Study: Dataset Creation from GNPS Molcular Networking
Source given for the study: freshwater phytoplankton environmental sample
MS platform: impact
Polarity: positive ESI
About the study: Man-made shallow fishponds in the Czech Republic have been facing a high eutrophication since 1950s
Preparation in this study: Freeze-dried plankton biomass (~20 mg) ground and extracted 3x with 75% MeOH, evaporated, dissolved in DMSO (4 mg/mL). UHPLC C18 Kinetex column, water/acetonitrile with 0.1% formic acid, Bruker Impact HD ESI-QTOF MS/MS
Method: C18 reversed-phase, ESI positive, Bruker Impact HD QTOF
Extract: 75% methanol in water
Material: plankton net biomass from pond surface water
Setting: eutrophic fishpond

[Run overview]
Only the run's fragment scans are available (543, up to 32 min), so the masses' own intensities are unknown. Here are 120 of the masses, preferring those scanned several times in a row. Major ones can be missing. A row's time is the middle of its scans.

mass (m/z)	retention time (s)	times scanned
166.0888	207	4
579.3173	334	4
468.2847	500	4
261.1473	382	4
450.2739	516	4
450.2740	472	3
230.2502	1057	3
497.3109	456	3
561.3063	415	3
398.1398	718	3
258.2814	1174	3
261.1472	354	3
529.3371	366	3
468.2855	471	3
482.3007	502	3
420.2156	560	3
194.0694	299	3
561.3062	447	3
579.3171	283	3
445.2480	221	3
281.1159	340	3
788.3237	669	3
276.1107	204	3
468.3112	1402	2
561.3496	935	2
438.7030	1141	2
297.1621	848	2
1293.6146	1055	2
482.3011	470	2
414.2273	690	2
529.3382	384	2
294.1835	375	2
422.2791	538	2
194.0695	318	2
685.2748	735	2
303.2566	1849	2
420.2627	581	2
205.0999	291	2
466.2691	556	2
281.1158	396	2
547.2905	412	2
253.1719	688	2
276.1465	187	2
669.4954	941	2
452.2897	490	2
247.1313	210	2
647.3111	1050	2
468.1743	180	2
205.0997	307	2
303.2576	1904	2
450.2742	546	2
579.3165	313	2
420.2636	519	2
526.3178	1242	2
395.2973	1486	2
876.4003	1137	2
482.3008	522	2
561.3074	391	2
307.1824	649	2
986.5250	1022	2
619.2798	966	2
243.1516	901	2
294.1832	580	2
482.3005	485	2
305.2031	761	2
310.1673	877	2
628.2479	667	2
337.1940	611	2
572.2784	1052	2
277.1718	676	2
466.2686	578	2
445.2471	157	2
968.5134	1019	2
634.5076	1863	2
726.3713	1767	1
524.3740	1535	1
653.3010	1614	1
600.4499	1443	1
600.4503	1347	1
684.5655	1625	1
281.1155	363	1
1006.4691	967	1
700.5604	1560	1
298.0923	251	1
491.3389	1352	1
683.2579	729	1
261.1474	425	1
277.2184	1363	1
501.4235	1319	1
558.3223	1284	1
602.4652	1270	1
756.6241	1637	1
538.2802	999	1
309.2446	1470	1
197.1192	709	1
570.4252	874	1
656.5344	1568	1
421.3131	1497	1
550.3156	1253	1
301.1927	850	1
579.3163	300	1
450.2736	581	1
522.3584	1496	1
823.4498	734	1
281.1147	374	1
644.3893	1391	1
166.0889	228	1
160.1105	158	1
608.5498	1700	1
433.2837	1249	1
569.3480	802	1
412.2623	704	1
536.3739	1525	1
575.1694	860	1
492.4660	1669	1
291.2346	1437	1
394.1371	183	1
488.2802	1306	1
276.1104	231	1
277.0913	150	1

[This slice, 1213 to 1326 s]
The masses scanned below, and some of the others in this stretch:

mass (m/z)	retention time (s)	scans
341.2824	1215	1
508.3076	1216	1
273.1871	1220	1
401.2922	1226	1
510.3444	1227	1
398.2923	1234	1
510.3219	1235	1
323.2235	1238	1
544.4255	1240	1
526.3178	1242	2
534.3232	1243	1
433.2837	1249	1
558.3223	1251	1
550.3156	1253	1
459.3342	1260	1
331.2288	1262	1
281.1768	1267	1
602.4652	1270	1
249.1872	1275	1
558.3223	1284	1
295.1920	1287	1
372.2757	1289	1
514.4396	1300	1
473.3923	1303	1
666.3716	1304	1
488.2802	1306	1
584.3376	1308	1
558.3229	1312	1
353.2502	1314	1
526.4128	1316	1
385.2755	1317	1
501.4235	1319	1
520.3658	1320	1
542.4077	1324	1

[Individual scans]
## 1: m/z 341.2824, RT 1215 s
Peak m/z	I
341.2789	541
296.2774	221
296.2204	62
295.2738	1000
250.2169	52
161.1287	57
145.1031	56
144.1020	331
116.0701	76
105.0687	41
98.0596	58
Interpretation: Likely formula C19H36N2O3 ([M+H]+, ion C19H37N2O3+). (p = 0.95).
Annotated peaks: 98.0596 C5H8NO+; 105.0687 C8H9+; 116.0701 C5H10NO2+; 144.1020 C7H14NO2+; 161.1287 C7H17N2O2+; 250.2169 C16H28NO+; 295.2738 C18H35N2O+; 296.2204 C17H30NO3+; 341.2789 precursor

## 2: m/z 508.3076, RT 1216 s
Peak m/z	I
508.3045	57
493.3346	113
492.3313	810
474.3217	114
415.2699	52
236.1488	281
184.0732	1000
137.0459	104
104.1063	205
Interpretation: Tentatively the lipid LPC 16:2;O (C24H46NO8P, [M+H]+). (p = 0.79).
Annotated peaks: 104.1063 C5H14NO+; 184.0732 C5H15NO4P+; 236.1488 C10H22NO5+; 508.3045 precursor

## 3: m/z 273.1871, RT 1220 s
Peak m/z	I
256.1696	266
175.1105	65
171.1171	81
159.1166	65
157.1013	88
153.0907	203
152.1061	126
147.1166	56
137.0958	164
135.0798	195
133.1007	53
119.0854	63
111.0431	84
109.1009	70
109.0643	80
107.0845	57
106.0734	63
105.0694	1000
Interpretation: Best ion formula, uncertain: C18H25O2+. (p = 0.55).
Annotated peaks: 105.0694 C8H9+; 107.0845 C8H11+; 109.0643 C7H9O+; 109.1009 C8H13+; 111.0431 C6H7O2+; 119.0854 C9H11+; 133.1007 C10H13+; 135.0798 C9H11O+; 137.0958 C9H13O+; 147.1166 C11H15+; 153.0907 C9H13O2+; 157.1013 C12H13+; 159.1166 C12H15+; 171.1171 C13H15+; 175.1105 C12H15O+

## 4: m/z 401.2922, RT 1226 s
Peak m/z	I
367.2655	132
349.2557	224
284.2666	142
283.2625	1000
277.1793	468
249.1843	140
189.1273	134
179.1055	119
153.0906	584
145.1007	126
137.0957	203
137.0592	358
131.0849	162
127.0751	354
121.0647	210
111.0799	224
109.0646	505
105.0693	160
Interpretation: Best ion formula, uncertain: C22H41O6+. (p = 0.61).
Annotated peaks: 105.0693 C8H9+; 109.0646 C7H9O+; 111.0799 C7H11O+; 121.0647 C8H9O+; 127.0751 C7H11O2+; 131.0849 C10H11+; 137.0592 C8H9O2+; 137.0957 C9H13O+; 145.1007 C11H13+; 153.0906 C9H13O2+; 179.1055 C11H15O2+; 189.1273 C13H17O+; 283.2625 C18H35O2+

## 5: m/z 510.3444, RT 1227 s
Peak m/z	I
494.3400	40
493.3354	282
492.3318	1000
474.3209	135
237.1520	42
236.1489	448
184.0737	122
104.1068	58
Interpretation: Likely formula C28H47NO7 ([M+H]+, ion C28H48NO7+). (p = 0.75).
Annotated peaks: 104.1068 C5H14NO+; 236.1489 C10H22NO5+; 474.3209 C28H44NO5+; 492.3318 C28H46NO6+

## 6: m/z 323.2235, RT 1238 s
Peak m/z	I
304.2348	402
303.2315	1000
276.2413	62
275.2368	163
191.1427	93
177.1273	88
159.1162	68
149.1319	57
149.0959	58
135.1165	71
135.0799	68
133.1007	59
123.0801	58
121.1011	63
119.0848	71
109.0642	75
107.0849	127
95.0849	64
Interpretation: Best ion formula, uncertain: C19H31O4+. Some main peaks are unassigned, so the spectrum may be mixed.

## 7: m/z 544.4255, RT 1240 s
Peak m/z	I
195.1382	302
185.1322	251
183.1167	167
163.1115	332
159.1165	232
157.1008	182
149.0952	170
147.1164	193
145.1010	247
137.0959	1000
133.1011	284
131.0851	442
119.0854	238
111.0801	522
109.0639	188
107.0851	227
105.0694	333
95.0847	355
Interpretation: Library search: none. Ranked ion formulas (unconfirmed): C30H58NO7+ 0.69. If C30H58NO7+: assigned ions: 195.1382 C12H19O2+, 185.1322 C14H17+, 183.1167 C14H15+, 163.1115 C11H15O+, 159.1165 C12H15+, 157.1008 C12H13+, 149.0952 C10H13O+, 147.1164 C11H15+, 145.1010 C11H13+, 137.0959 C9H13O+, 133.1011 C10H13+, 131.0851 C10H11+, 119.0854 C9H11+, 111.0801 C7H11O+, 109.0639 C7H9O+, 107.0851 C8H11+, 105.0694 C8H9+, 95.0847 C7H11+.

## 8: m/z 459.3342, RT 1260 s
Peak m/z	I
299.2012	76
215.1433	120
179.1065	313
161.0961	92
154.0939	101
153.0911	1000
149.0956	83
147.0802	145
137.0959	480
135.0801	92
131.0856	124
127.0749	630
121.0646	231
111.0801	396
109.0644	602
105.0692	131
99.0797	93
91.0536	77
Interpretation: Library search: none. Ranked ion formulas (unconfirmed): C25H47O7+ 0.61. The first would be C25H46O7 as [M+H]+. If C25H47O7+: fragments: 215.1433 C15H19O+, 179.1065 C11H15O2+, 161.0961 C11H13O+, 153.0911 C9H13O2+, 149.0956 C10H13O+, 147.0802 C10H11O+, 137.0959 C9H13O+, 135.0801 C9H11O+, 131.0856 C10H11+, 127.0749 C7H11O2+, 121.0646 C8H9O+, 111.0801 C7H11O+, 109.0644 C7H9O+, 105.0692 C8H9+, 99.0797 C6H11O+, 91.0536 C7H7+.

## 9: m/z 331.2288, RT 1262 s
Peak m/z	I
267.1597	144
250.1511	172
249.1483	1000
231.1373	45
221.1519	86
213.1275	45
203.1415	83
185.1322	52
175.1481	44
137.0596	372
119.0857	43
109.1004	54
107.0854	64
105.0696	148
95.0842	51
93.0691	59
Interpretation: Likely formula C21H30O3 ([M+H]+, ion C21H31O3+). (p = 0.70).
Annotated peaks: 93.0691 C7H9+; 105.0696 C8H9+; 107.0854 C8H11+; 109.1004 C8H13+; 119.0857 C9H11+; 137.0596 C8H9O2+; 175.1481 C13H19+; 185.1322 C14H17+; 213.1275 C15H17O+; 231.1373 C15H19O2+; 249.1483 C15H21O3+

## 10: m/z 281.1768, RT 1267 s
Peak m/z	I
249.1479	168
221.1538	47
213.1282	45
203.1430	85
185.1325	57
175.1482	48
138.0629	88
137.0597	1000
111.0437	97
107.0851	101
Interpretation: Likely formula C16H24O4 ([M+H]+, ion C16H25O4+). (p = 0.85).
Annotated peaks: 107.0851 C8H11+; 111.0437 C6H7O2+; 137.0597 C8H9O2+; 175.1482 C13H19+; 185.1325 C14H17+; 203.1430 C14H19O+; 213.1282 C15H17O+; 221.1538 C14H21O2+; 249.1479 C15H21O3+

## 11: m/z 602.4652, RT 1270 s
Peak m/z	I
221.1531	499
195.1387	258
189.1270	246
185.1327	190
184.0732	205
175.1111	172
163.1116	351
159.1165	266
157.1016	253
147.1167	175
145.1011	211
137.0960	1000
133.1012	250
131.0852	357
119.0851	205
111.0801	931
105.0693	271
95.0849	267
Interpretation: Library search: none. Ranked ion formulas (unconfirmed): C33H64NO8+ 0.40. Small ions: 159.1165 C12H15+, 157.1016 C12H13+, 147.1167 C11H15+, 145.1011 C11H13+, 133.1012 C10H13+, 131.0852 C10H11+, 119.0851 C9H11+, 105.0693 C8H9+, 95.0849 C7H11+.

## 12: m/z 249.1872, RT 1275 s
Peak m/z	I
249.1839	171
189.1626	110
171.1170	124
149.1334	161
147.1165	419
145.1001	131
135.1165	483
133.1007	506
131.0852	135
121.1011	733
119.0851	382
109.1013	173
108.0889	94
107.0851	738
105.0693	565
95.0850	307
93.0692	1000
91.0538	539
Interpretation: The ion is C16H25O2+. (p = 1.00).
Annotated peaks: 91.0538 C7H7+; 93.0692 C7H9+; 95.0850 C7H11+; 105.0693 C8H9+; 107.0851 C8H11+; 109.1013 C8H13+; 119.0851 C9H11+; 121.1011 C9H13+; 131.0852 C10H11+; 133.1007 C10H13+; 135.1165 C10H15+; 145.1001 C11H13+; 147.1165 C11H15+; 149.1334 C11H17+; 171.1170 C13H15+; 189.1626 C14H21+; 249.1839 precursor

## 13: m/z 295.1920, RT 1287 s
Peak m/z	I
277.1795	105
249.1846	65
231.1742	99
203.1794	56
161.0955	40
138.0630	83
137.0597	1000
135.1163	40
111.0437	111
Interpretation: The ion is C17H27O4+. (p = 0.99).
Annotated peaks: 111.0437 C6H7O2+; 135.1163 C10H15+; 137.0597 C8H9O2+; 161.0955 C11H13O+; 203.1794 C15H23+; 231.1742 C16H23O+; 249.1846 C16H25O2+; 277.1795 C17H25O3+

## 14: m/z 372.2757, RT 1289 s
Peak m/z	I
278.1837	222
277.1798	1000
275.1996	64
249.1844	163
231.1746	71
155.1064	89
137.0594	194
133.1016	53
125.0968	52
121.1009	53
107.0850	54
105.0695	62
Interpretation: Likely formula C20H34O5 ([M+NH4]+, ion C20H38NO5+). (p = 0.77).
Annotated peaks: 105.0695 C8H9+; 107.0850 C8H11+; 121.1009 C9H13+; 125.0968 C8H13O+; 133.1016 C10H13+; 137.0594 C8H9O2+; 155.1064 C9H15O2+; 275.1996 C18H27O2+; 277.1798 C17H25O3+

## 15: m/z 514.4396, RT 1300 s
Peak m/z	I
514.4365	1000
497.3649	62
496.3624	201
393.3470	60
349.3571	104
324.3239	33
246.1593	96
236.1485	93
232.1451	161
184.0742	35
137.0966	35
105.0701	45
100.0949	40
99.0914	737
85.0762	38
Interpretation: Best ion formula, uncertain: C32H56N3O2+. (p = 0.53).
Structure candidates for C32H55N3O2 [M+H]+, most likely first: CC(C)CCCC(C)C1CCC2C1CCC1C2CC=C2CC(OC(=O)NN3CCN(C)CC3)CCC21C, p=0.14; something else, p=0.86
Annotated peaks: 85.0762 C4H9N2+; 99.0914 C5H11N2+; 105.0701 C8H9+; 137.0966 C9H13O+; 232.1451 C13H18N3O+; 246.1593 C14H20N3O+; 324.3239 C21H42NO+; 349.3571 C23H45N2+; 393.3470 C24H45N2O2+; 514.4365 precursor

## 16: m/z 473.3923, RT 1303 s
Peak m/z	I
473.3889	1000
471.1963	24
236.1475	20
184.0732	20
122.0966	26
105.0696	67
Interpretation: Best ion formula, uncertain: C33H49N2+. (p = 0.81).
Annotated peaks: 105.0696 C8H9+; 122.0966 C8H12N+; 473.3889 precursor

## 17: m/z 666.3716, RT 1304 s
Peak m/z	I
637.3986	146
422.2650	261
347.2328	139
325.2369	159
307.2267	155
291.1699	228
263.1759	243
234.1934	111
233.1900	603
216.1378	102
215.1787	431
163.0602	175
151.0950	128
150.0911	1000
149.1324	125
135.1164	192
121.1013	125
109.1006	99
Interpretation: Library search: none. No formula scored well. Small ions: 149.1324 C11H17+, 135.1164 C10H15+, 121.1013 C9H13+, 109.1006 C8H13+.

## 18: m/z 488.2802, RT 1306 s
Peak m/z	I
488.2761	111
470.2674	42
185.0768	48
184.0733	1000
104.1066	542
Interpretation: Lipid: LPC 16:4 (C24H42NO7P, [M+H]+). Double-bond position and branching are not determined.
Annotated peaks: 104.1066 C5H14NO+; 184.0733 C5H15NO4P+; 470.2674 C24H41NO6P+; 488.2761 precursor

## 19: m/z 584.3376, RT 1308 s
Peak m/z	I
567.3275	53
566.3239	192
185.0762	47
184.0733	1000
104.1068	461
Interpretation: Likely formula C30H50NO8P ([M+H]+, ion C30H51NO8P+). (p = 0.94). Likely class: Glycerophospholipids.
Annotated peaks: 104.1068 C5H14NO+; 184.0733 C5H15NO4P+; 566.3239 C30H49NO7P+

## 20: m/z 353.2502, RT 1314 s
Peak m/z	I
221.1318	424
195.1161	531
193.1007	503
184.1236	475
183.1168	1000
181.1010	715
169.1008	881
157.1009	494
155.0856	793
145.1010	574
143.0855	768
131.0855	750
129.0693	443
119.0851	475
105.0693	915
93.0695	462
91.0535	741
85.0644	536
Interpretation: The ion is C24H33O2+. (p = 0.99).
Annotated peaks: 85.0644 C5H9O+; 91.0535 C7H7+; 93.0695 C7H9+; 105.0693 C8H9+; 119.0851 C9H11+; 129.0693 C10H9+; 131.0855 C10H11+; 143.0855 C11H11+; 145.1010 C11H13+; 155.0856 C12H11+; 157.1009 C12H13+; 169.1008 C13H13+; 181.1010 C14H13+; 183.1168 C14H15+; 184.1236 C14H16+•; 193.1007 C15H13+; 195.1161 C15H15+; 221.1318 C17H17+

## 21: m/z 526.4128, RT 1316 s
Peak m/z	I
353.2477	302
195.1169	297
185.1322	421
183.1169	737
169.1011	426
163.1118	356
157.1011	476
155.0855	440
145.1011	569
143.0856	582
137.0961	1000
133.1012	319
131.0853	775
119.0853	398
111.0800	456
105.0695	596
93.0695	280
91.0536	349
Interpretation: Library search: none. Ranked ion formulas (unconfirmed): C30H56NO6+ 0.72. If C30H56NO6+: assigned product ions: 195.1169 C15H15+, 185.1322 C14H17+, 183.1169 C14H15+, 169.1011 C13H13+, 163.1118 C11H15O+, 157.1011 C12H13+, 155.0855 C12H11+, 145.1011 C11H13+, 143.0856 C11H11+, 137.0961 C9H13O+, 133.1012 C10H13+, 131.0853 C10H11+, 119.0853 C9H11+, 111.0800 C7H11O+, 105.0695 C8H9+, 93.0695 C7H9+, 91.0536 C7H7+.

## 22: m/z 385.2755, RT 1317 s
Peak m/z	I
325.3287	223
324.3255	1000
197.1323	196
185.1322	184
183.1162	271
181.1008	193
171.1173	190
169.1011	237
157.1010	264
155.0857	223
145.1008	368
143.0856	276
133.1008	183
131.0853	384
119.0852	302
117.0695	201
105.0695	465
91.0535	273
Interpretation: Best ion formula, uncertain: C25H37O3+. (p = 0.80).
Annotated peaks: 91.0535 C7H7+; 105.0695 C8H9+; 117.0695 C9H9+; 119.0852 C9H11+; 131.0853 C10H11+; 133.1008 C10H13+; 143.0856 C11H11+; 145.1008 C11H13+; 155.0857 C12H11+; 157.1010 C12H13+; 169.1011 C13H13+; 171.1173 C13H15+; 181.1008 C14H13+; 183.1162 C14H15+; 185.1322 C14H17+; 197.1323 C15H17+

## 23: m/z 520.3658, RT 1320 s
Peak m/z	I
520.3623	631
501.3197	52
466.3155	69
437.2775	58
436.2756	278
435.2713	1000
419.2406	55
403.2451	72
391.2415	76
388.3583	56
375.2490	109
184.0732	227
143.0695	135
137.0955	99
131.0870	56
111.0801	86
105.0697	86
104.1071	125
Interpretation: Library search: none. No formula scored well. Small ions: 105.0697 C8H9+, 104.1071 C5H14NO+.

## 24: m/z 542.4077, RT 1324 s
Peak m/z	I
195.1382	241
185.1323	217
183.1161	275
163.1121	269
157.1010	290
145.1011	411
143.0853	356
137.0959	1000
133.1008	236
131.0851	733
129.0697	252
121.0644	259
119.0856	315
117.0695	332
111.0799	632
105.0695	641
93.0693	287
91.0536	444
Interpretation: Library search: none. Ranked ion formulas (unconfirmed): C30H56NO7+ 0.58. If C30H56NO7+: fragment formulas: 195.1382 C12H19O2+, 185.1323 C14H17+, 183.1161 C14H15+, 163.1121 C11H15O+, 157.1010 C12H13+, 145.1011 C11H13+, 143.0853 C11H11+, 137.0959 C9H13O+, 133.1008 C10H13+, 131.0851 C10H11+, 129.0697 C10H9+, 121.0644 C8H9O+, 119.0856 C9H11+, 117.0695 C9H9+, 111.0799 C7H11O+, 105.0695 C8H9+, 93.0693 C7H9+, 91.0536 C7H7+.

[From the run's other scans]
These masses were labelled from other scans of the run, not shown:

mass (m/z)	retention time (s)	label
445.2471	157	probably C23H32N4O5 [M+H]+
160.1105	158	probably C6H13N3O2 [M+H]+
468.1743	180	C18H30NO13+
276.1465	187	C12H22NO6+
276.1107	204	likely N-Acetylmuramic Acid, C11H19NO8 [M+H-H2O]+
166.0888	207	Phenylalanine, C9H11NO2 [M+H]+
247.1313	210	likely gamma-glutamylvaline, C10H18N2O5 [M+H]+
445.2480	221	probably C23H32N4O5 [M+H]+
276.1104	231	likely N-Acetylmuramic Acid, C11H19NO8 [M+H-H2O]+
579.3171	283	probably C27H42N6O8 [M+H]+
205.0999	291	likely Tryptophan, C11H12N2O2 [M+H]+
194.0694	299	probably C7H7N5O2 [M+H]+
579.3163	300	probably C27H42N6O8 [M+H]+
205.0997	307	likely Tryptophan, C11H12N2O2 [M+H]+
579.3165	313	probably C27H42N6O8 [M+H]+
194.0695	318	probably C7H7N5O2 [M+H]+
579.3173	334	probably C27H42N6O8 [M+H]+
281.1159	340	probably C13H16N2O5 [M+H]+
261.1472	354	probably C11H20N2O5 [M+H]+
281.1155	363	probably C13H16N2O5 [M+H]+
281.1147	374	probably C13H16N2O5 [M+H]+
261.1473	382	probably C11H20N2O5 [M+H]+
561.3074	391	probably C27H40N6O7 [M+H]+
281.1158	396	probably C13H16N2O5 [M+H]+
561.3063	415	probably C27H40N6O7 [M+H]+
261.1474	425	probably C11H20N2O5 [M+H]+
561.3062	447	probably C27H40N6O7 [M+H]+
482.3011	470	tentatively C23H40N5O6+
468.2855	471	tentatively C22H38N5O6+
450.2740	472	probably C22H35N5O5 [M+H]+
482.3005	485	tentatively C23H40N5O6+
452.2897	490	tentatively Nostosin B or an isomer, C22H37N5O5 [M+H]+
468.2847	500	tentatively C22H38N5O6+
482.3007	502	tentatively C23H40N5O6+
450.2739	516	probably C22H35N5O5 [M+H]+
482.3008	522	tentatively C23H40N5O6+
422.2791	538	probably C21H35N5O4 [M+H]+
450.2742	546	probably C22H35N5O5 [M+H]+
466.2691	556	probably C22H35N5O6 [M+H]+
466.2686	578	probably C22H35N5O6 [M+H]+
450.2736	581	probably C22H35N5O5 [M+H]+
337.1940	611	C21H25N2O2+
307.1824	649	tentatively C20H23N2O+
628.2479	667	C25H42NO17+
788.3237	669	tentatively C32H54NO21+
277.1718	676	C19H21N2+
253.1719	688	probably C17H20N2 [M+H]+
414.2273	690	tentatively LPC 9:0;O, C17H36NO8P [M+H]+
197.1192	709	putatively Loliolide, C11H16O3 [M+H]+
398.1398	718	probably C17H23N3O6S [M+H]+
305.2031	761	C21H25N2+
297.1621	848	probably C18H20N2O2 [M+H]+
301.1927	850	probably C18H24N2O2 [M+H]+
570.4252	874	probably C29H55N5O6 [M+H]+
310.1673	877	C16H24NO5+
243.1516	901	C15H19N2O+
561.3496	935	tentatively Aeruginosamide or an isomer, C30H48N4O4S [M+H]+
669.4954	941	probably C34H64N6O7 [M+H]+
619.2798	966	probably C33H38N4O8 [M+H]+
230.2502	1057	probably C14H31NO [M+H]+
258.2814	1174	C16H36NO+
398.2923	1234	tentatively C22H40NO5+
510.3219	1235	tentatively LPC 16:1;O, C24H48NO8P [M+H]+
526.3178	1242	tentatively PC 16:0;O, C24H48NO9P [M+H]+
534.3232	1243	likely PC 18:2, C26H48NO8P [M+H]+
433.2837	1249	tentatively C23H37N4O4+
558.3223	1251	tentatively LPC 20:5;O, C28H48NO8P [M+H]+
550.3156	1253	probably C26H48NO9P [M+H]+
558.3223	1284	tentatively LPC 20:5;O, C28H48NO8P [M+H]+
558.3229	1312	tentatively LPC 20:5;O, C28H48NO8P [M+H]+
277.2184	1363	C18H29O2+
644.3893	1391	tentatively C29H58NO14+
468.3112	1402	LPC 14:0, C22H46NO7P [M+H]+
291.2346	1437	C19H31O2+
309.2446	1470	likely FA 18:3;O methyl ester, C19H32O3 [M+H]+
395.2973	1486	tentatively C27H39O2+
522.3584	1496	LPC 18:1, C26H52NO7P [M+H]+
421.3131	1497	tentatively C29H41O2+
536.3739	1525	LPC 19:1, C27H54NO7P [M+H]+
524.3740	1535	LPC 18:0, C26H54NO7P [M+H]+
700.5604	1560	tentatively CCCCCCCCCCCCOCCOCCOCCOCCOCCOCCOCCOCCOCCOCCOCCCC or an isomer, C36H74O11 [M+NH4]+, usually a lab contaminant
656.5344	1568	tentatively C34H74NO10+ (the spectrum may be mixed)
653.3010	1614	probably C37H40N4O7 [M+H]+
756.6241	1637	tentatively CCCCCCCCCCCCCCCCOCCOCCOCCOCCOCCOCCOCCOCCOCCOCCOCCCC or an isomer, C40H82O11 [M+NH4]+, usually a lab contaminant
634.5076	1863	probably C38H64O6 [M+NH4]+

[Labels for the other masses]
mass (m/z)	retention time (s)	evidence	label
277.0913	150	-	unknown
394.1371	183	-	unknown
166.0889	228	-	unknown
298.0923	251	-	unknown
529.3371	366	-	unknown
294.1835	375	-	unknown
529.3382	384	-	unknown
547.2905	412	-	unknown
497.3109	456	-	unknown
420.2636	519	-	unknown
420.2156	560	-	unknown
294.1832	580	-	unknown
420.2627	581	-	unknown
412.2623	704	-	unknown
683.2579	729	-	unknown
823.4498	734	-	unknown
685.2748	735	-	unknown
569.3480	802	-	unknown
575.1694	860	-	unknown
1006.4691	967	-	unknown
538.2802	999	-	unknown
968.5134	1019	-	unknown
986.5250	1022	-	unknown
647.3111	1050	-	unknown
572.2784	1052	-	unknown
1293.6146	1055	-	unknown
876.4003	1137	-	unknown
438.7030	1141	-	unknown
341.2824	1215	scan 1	probably C19H36N2O3 [M+H]+
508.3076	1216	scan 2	tentatively LPC 16:2;O, C24H46NO8P [M+H]+
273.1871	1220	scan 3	tentatively C18H25O2+
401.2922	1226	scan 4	tentatively C22H41O6+
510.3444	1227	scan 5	probably C28H47NO7 [M+H]+
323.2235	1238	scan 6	tentatively C19H31O4+ (the spectrum may be mixed)
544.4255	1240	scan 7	unknown
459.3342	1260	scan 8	unknown
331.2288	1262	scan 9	probably C21H30O3 [M+H]+
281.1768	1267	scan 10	probably C16H24O4 [M+H]+
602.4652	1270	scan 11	unknown
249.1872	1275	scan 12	C16H25O2+
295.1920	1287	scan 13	C17H27O4+
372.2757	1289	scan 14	probably C20H34O5 [M+NH4]+
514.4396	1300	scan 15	tentatively C32H56N3O2+
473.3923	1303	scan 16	tentatively C33H49N2+
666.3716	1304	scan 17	unknown
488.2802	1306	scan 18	LPC 16:4, C24H42NO7P [M+H]+
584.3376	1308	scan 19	probably C30H50NO8P [M+H]+
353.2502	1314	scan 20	C24H33O2+
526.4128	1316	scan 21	unknown
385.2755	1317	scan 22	tentatively C25H37O3+
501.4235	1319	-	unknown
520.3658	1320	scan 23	unknown
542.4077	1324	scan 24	unknown
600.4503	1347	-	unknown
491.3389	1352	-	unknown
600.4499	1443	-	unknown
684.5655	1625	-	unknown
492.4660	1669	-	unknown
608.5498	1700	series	likely a PEG-type polymer or detergent, one of a series 44.026 Da apart in neutral mass
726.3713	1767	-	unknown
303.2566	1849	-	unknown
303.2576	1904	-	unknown